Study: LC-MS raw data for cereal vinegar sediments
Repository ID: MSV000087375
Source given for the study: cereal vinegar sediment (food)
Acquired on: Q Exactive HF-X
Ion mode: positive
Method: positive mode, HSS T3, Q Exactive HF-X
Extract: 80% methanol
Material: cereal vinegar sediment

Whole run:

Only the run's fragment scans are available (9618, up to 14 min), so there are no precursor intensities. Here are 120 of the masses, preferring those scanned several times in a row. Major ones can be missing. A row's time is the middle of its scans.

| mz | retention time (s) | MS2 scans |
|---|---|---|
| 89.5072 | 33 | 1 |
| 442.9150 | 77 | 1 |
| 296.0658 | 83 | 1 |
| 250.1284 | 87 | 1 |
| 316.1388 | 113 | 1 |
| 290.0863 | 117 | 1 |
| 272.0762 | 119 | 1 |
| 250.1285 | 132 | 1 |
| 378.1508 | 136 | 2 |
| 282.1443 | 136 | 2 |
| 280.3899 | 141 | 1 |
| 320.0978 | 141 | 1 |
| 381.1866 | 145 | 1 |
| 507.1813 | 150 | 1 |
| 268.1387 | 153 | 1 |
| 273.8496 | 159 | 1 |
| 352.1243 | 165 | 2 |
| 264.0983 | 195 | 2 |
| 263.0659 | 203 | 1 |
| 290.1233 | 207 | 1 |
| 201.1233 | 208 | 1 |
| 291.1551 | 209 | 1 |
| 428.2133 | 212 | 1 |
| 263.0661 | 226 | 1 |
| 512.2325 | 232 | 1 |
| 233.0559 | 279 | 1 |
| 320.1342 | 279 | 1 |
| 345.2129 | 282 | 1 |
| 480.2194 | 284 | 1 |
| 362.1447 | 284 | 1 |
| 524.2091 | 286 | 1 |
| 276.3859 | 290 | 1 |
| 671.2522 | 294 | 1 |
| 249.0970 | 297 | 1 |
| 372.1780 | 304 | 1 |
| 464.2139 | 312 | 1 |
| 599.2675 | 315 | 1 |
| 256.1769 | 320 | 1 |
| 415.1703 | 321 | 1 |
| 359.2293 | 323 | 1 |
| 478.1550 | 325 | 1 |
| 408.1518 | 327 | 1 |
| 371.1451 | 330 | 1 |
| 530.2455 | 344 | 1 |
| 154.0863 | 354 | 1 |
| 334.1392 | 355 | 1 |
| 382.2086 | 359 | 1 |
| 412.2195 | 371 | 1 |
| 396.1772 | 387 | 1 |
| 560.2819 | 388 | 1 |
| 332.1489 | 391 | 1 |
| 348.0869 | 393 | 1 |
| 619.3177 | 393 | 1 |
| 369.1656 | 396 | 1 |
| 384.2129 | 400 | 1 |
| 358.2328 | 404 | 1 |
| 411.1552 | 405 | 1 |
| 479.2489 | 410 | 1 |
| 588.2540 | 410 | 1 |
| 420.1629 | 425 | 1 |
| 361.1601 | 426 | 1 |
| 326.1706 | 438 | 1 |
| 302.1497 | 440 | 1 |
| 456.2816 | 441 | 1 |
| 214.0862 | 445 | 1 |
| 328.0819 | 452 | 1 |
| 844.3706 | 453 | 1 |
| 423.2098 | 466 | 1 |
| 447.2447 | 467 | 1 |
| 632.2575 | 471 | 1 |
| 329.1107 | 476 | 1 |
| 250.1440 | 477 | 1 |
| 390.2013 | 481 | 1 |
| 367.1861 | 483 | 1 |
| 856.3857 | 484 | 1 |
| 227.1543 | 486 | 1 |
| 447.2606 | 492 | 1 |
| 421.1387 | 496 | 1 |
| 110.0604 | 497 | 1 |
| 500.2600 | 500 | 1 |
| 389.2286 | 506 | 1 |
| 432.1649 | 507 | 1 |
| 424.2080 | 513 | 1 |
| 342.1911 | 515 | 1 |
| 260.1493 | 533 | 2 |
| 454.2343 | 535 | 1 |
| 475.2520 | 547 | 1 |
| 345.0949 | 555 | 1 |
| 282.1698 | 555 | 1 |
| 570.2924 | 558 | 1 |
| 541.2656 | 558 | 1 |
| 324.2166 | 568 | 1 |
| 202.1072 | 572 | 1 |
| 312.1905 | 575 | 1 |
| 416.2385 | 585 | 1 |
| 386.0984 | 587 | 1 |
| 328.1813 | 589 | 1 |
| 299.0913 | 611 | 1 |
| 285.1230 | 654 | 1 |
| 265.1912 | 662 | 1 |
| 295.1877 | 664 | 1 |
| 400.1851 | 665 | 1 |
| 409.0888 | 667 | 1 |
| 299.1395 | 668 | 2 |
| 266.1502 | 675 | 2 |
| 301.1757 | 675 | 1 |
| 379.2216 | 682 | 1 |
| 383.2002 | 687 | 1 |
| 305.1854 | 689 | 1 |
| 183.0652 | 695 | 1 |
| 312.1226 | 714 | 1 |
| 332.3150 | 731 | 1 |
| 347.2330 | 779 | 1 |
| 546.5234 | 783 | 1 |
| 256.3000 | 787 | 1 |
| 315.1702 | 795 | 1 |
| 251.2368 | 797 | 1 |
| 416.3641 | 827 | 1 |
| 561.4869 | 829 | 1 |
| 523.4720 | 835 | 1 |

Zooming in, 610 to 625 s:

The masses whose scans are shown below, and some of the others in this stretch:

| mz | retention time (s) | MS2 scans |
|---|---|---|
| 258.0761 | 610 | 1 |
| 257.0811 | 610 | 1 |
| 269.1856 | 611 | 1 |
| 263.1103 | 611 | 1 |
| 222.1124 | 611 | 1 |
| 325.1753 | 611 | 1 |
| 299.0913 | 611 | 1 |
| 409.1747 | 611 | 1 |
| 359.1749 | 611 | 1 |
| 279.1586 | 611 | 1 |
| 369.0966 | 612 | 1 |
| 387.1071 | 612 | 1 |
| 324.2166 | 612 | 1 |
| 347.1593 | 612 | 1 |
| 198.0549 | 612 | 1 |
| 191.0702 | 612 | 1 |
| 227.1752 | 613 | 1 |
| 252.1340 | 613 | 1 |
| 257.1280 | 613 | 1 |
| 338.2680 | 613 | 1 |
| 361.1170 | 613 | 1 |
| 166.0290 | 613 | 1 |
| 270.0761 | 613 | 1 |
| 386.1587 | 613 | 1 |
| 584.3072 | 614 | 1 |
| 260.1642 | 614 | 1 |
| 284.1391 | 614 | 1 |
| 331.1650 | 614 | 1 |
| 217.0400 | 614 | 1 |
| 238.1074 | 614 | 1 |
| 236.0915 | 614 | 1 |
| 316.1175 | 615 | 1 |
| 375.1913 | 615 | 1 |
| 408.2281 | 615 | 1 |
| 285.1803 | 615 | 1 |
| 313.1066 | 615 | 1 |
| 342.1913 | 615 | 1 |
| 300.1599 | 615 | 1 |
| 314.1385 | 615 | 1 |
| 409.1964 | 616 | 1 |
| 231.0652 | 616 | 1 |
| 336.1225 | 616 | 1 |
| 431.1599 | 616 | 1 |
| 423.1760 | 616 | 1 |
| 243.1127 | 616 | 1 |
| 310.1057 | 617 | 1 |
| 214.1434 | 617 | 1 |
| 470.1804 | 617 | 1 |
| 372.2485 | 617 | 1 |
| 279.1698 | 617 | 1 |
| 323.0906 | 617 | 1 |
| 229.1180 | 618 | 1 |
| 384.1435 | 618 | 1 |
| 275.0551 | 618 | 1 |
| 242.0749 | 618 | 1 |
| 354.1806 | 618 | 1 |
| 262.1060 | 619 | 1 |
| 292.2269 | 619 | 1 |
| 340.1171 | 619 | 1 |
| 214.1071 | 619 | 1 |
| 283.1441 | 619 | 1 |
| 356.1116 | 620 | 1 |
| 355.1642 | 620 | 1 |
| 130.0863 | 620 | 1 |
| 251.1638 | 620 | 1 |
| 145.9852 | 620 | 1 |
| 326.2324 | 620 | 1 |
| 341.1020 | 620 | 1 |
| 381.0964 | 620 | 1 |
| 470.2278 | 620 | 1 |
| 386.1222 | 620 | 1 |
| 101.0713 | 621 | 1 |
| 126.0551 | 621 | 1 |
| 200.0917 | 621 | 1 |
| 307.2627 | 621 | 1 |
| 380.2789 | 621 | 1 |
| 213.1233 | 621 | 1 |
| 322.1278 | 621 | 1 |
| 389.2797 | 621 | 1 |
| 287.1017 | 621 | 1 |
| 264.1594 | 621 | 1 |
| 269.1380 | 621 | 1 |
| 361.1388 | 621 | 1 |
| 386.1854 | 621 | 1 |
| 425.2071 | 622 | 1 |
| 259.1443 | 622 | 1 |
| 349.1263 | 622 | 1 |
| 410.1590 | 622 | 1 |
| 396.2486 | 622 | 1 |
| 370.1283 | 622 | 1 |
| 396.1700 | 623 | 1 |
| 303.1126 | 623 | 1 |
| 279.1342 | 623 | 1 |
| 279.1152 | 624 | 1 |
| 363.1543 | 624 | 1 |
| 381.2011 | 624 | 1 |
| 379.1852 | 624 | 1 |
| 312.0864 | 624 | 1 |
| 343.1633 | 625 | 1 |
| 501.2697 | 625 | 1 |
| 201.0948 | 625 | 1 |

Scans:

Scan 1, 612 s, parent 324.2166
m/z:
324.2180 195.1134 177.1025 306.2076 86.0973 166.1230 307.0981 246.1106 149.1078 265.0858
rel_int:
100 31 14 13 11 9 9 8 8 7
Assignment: Neutral losses: H2O to 306.2076. Fragments with one fitting formula: 149.1078 C9H13N2+, 86.0973 C5H12N+. Often a marker: 86.0973 (leucine or isoleucine immonium); isomers are possible.

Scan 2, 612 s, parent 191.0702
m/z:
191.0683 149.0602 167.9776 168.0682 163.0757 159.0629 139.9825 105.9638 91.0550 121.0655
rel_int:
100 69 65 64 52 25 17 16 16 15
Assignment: Neutral losses: CO to 163.0757, C2H2O to 149.0602. Fragments with one fitting formula: 121.0655 C8H9O+, 91.0550 C7H7+. Often a marker: 91.0550 (benzyl or tropylium); isomers are possible.

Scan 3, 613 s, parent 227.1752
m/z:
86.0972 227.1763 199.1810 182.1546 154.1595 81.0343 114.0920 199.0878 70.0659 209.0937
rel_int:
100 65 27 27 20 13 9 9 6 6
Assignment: Ion C12H23N2O2+, likely [M+H]+ of C12H22N2O2; structure open. (p = 0.93).
Possible structures (probability):
- Cyclo(L-leucyl-leucyl), CC(C)CC1NC(=O)C(CC(C)C)NC1=O as [M+H]+ 34%
- Leucylleucine, CC(C)CC(N)C(=O)NC(CC(C)C)C(=O)O as [M+H-H2O]+ 5%
- Cyclo-(Leu-Ile), CCC(C)C1N=C(O)C(CC(C)C)N=C1O as [M+H]+ 5%
- other 56%

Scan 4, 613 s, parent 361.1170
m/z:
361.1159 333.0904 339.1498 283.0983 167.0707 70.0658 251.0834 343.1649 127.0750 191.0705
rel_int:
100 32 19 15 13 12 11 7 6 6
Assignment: Fragments with one fitting formula: 70.0658 C4H8N+. Often a marker: 70.0658 (proline immonium); isomers are possible.

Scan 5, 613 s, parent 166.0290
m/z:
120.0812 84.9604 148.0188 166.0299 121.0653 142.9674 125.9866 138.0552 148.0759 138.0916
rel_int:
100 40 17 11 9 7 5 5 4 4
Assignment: Neutral losses: H2O to 148.0188.

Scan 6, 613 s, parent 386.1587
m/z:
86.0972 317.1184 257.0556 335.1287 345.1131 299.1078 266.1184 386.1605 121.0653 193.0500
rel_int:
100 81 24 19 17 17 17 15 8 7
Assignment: Formula candidates: C21H24NO6+, score 0.18. Fragments with one fitting formula: 121.0653 C8H9O+, 86.0972 C5H12N+. Often a marker: 86.0972 (leucine or isoleucine immonium); isomers are possible.

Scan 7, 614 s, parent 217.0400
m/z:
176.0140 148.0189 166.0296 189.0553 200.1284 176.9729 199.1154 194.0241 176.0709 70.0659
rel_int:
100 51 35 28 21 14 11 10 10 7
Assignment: Fragments with one fitting formula: 70.0659 C4H8N+.

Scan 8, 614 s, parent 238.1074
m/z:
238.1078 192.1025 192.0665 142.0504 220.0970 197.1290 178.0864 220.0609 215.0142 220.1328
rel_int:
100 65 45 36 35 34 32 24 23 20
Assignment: Ion formula C12H16NO4+; adduct and structure open. (p = 0.96)

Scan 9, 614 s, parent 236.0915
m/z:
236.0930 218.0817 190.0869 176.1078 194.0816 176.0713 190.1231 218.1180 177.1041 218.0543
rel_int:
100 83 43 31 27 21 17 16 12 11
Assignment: Ion C12H14NO4+, likely [M+H]+ of C12H13NO4; structure open. (p = 0.84)

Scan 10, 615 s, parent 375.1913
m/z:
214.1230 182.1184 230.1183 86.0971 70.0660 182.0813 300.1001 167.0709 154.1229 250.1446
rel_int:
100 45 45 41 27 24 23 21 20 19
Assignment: Ion C20H27N2O5+, likely [M+H]+ of C20H26N2O5; structure open. (p = 0.85)

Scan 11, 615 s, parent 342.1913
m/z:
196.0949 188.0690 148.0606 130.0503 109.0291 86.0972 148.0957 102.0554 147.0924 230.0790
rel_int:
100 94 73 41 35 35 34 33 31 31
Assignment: Ion C17H28NO6+, likely [M+H]+ of C17H27NO6; structure open. (p = 0.85)

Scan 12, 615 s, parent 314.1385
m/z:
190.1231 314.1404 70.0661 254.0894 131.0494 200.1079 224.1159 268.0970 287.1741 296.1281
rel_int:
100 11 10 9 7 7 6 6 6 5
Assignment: Best ion formula, uncertain: C18H20NO4+. (p = 0.80)

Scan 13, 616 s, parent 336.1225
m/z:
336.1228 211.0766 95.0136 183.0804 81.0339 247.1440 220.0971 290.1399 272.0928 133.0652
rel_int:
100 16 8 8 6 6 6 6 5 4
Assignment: Best ion formula, uncertain: C20H18NO4+. This ion alone may not settle the call. (p = 0.57)

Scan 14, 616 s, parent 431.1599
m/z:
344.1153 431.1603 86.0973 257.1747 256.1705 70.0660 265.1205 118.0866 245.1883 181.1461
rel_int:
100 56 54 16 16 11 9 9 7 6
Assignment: Fragments with one fitting formula: 118.0866 C5H12NO2+, 86.0973 C5H12N+, 70.0660 C4H8N+. Often a marker: 86.0973 (leucine or isoleucine immonium); isomers are possible.

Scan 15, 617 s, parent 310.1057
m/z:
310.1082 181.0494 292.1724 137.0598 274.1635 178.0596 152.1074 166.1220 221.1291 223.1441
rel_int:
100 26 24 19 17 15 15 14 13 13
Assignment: Best ion formula, uncertain: C16H17NNaO4+. This ion alone may not settle the call.

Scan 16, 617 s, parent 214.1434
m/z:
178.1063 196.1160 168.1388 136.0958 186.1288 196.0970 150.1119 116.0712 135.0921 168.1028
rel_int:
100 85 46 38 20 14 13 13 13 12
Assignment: Best ion formula, uncertain: C11H20NO3+.

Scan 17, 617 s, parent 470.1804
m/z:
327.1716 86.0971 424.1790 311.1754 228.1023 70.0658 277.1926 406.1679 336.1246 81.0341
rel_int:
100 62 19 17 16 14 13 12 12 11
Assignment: Fragments with one fitting formula: 86.0971 C5H12N+, 81.0341 C5H5O+, 70.0658 C4H8N+. Often a marker: 86.0971 (leucine or isoleucine immonium); isomers are possible.

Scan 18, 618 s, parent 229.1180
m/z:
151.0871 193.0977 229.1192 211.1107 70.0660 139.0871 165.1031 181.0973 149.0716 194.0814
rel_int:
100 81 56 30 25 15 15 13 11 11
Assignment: Ion C10H17N2O4+, likely [M+H]+ of C10H16N2O4; structure open. (p = 0.98)

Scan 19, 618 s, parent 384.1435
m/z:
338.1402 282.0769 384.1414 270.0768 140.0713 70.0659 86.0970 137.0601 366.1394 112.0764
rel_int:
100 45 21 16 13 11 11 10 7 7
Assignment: Formula candidates: C21H22NO6+, score 0.88. The first would be C21H21NO6 as [M+H]+. Neutral losses: CH2O2 to 338.1402. Fragments with one fitting formula: 140.0713 C7H10NO2+, 112.0764 C6H10NO+, 86.0970 C5H12N+, 70.0659 C4H8N+.

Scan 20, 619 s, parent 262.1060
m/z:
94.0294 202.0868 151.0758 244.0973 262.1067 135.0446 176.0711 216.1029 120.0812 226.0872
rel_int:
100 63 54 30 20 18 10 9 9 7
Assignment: Ion formula C14H16NO4+; adduct and structure open. May be an in-source fragment. (p = 0.94)

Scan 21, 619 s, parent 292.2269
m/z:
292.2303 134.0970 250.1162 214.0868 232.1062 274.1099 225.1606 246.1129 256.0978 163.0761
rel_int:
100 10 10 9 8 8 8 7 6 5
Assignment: Fragments with one fitting formula: 134.0970 C9H12N+.

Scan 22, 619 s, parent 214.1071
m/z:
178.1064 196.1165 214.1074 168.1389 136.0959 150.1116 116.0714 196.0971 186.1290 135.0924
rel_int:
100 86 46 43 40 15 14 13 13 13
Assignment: Best ion formula, uncertain: C10H16NO4+.

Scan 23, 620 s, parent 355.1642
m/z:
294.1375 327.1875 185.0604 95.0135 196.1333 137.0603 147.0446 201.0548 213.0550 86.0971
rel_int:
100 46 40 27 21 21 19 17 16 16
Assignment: Probably not a sample metabolite as such: calcium adduct ion, CaC14H30NO5Na+. (p = 0.52)

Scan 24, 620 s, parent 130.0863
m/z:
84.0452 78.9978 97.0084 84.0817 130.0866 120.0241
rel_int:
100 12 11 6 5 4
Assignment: Ion formula C6H12NO2+; adduct and structure open. (p = 1.00)

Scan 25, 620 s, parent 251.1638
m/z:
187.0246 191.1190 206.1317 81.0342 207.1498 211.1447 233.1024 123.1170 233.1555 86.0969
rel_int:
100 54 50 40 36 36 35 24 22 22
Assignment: Neutral losses: H2O to 233.1555. Fragments with one fitting formula: 123.1170 C9H15+, 86.0969 C5H12N+, 81.0342 C5H5O+. Often a marker: 86.0969 (leucine or isoleucine immonium); isomers are possible.

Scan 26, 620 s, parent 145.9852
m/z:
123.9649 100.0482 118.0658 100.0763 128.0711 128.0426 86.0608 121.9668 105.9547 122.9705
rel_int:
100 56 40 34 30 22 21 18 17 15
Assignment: Unassigned.

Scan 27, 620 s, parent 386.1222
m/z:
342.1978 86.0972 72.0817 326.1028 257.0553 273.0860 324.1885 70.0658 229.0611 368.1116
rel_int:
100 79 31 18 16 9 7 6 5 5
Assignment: Neutral losses: C2H4O2 to 326.1028. Fragments with one fitting formula: 86.0972 C5H12N+, 72.0817 C4H10N+, 70.0658 C4H8N+. Often a marker: 86.0972 (leucine or isoleucine immonium); isomers are possible.

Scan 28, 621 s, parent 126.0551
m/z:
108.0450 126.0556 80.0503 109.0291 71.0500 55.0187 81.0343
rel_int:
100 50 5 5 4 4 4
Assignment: Ion formula C6H8NO2+; adduct and structure open. (p = 1.00)

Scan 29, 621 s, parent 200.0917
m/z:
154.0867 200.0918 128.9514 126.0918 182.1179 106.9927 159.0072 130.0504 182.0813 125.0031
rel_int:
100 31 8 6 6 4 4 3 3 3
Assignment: Ion formula C9H14NO4+; adduct and structure open. (p = 0.99)

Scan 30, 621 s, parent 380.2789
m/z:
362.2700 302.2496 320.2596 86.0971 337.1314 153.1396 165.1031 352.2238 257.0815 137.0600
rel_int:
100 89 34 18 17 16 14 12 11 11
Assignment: Formula candidates: C22H38NO4+, score 0.97. The first would be C22H37NO4 as [M+H]+. Neutral losses: H2O to 362.2700, C2H4O2 to 320.2596. Fragments with one fitting formula: 86.0971 C5H12N+. Often a marker: 86.0971 (leucine or isoleucine immonium); isomers are possible.

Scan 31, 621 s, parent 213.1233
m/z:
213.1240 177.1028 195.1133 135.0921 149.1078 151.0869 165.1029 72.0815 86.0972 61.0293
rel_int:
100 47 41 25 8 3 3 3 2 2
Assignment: Ion C10H17N2O3+, likely [M+H]+ of C10H16N2O3; structure open. (p = 0.99).
Possible structures for C10H16N2O3 [M+H]+ (probability):
- Cc1cnc(C)c(CC(O)C(O)CO)n1 (in silico) 8%
- 4-(5,6-dimethylpyrazin-2-yl)butane-1,2,3-triol, Cc1ncc(CC(O)C(O)CO)nc1C 7%
- Cc1cnc(CC(O)C(O)CO)c(C)n1 (in silico) 4%
- other 81%

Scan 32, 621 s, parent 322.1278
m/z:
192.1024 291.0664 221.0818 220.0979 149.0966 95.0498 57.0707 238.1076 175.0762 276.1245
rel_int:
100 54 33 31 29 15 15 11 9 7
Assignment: Ion C16H20NO6+, likely [M+H]+ of C16H19NO6; structure open. (p = 0.91)

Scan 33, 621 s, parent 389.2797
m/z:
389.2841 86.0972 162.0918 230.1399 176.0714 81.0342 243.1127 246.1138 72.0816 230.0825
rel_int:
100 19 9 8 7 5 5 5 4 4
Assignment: Fragments with one fitting formula: 86.0972 C5H12N+, 81.0342 C5H5O+, 72.0816 C4H10N+. Often a marker: 86.0972 (leucine or isoleucine immonium); isomers are possible.

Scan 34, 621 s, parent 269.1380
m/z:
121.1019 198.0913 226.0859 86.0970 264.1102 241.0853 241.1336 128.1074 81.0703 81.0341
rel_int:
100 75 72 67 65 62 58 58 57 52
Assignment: Fragments with one fitting formula: 128.1074 C7H14NO+, 121.1019 C9H13+, 86.0970 C5H12N+, 81.0703 C6H9+, 81.0341 C5H5O+. Often a marker: 86.0970 (leucine or isoleucine immonium); isomers are possible.

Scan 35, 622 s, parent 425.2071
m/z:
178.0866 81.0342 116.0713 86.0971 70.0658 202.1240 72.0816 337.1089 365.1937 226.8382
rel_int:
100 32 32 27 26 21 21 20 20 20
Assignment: Fragments with one fitting formula: 116.0713 C5H10NO2+, 86.0971 C5H12N+, 81.0342 C5H5O+, 72.0816 C4H10N+, 70.0658 C4H8N+. Often a marker: 86.0971 (leucine or isoleucine immonium), 70.0658 (proline immonium); isomers are possible.

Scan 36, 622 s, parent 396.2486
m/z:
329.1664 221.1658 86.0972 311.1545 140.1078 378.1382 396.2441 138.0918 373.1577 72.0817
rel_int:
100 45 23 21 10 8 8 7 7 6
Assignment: Fragments with one fitting formula: 140.1078 C8H14NO+, 138.0918 C8H12NO+, 86.0972 C5H12N+, 72.0817 C4H10N+. Often a marker: 86.0972 (leucine or isoleucine immonium); isomers are possible.

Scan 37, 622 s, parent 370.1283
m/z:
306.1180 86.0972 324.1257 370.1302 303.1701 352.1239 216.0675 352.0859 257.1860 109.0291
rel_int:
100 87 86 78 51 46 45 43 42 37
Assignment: Fragments with one fitting formula: 109.0291 C6H5O2+, 86.0972 C5H12N+. Often a marker: 86.0972 (leucine or isoleucine immonium); isomers are possible.

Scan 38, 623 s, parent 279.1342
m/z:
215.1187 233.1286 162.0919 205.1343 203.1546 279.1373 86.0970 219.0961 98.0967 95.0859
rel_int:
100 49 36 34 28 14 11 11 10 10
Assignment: Ion C14H19N2O4+, likely [M+H]+ of C14H18N2O4; structure open. (p = 0.80)

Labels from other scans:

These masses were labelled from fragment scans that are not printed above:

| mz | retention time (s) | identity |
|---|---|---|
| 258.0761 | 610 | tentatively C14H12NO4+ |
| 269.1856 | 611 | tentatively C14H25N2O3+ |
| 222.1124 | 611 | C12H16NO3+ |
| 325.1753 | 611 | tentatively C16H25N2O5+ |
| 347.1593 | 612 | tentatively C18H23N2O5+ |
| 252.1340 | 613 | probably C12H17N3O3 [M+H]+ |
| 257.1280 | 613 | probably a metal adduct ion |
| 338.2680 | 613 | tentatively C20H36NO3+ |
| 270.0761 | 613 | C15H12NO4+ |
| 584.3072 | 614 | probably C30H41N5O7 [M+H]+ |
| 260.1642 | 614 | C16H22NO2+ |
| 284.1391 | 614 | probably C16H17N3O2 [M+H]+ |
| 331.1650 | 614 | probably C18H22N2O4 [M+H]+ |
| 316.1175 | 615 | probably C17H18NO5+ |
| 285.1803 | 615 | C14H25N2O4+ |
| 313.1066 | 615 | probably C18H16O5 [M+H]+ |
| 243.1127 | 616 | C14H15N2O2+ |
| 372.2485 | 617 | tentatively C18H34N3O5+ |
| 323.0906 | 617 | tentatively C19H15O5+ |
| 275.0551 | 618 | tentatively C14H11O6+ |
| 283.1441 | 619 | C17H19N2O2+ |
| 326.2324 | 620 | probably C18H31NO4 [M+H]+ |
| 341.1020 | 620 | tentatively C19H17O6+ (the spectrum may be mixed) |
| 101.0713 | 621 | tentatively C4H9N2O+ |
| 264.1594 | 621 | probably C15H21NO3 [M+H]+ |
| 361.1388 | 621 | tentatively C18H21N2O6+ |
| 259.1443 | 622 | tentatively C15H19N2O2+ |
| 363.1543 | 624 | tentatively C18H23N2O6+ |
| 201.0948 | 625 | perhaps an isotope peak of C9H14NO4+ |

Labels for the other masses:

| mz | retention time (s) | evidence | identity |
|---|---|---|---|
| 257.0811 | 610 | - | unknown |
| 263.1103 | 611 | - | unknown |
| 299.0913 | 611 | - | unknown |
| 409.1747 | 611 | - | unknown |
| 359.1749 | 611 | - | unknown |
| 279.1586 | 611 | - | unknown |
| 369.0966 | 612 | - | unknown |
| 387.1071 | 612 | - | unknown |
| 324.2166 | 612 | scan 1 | unknown |
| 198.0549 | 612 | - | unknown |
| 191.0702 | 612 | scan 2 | unknown |
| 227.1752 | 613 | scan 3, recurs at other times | probably C12H22N2O2 [M+H]+ (perhaps background, or a peak's tail) |
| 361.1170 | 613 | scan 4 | unknown |
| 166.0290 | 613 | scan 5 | unknown |
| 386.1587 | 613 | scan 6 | unknown |
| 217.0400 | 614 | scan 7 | unknown |
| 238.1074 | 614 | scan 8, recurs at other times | C12H16NO4+ (perhaps background, or a peak's tail) |
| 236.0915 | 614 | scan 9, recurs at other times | probably C12H13NO4 [M+H]+ (perhaps background, or a peak's tail) |
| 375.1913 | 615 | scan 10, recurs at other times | probably C20H26N2O5 [M+H]+ (perhaps background, or a peak's tail) |
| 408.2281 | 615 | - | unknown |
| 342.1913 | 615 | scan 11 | probably C17H27NO6 [M+H]+ |
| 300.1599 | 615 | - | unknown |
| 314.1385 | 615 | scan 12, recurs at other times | tentatively C18H20NO4+ (perhaps background, or a peak's tail) |
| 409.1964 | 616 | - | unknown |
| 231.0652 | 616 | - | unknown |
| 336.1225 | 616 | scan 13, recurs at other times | tentatively C20H18NO4+ (perhaps background, or a peak's tail) |
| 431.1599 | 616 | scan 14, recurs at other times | unknown (perhaps background, or a peak's tail) |
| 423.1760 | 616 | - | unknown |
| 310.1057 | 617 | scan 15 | tentatively C16H17NNaO4+ |
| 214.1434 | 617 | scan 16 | tentatively C11H20NO3+ |
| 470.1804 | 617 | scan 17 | unknown |
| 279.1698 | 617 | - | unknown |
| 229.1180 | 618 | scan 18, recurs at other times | probably C10H16N2O4 [M+H]+ (perhaps background, or a peak's tail) |
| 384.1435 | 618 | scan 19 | unknown |
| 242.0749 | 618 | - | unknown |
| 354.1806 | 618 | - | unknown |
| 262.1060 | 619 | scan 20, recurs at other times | probably C14H16NO4+ (perhaps background, or a peak's tail) |
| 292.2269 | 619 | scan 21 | unknown |
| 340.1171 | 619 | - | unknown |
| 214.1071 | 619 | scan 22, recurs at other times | tentatively C10H16NO4+ (perhaps background, or a peak's tail) |
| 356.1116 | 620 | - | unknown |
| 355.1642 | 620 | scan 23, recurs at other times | probably a calcium adduct ion (perhaps background, or a peak's tail) |
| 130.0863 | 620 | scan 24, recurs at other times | C6H12NO2+ (perhaps background, or a peak's tail) |
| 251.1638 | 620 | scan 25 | unknown |
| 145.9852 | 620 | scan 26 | unknown |
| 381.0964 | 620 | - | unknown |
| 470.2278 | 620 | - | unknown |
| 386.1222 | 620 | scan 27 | unknown |
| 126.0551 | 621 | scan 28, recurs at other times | C6H8NO2+ (perhaps background, or a peak's tail) |
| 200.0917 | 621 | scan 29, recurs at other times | C9H14NO4+ (perhaps background, or a peak's tail) |
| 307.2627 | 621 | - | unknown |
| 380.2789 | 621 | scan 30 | unknown |
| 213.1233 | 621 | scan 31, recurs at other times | probably C10H16N2O3 [M+H]+ (perhaps background, or a peak's tail) |
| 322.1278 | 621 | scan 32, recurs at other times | probably C16H19NO6 [M+H]+ (perhaps background, or a peak's tail) |
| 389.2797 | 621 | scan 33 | unknown |
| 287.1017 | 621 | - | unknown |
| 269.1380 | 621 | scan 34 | unknown |
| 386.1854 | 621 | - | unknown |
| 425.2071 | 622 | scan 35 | unknown |
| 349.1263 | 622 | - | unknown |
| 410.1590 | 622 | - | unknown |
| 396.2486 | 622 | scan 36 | unknown |
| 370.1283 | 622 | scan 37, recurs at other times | unknown (perhaps background, or a peak's tail) |
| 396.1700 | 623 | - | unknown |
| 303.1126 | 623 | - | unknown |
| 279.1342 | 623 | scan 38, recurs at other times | probably C14H18N2O4 [M+H]+ (perhaps background, or a peak's tail) |
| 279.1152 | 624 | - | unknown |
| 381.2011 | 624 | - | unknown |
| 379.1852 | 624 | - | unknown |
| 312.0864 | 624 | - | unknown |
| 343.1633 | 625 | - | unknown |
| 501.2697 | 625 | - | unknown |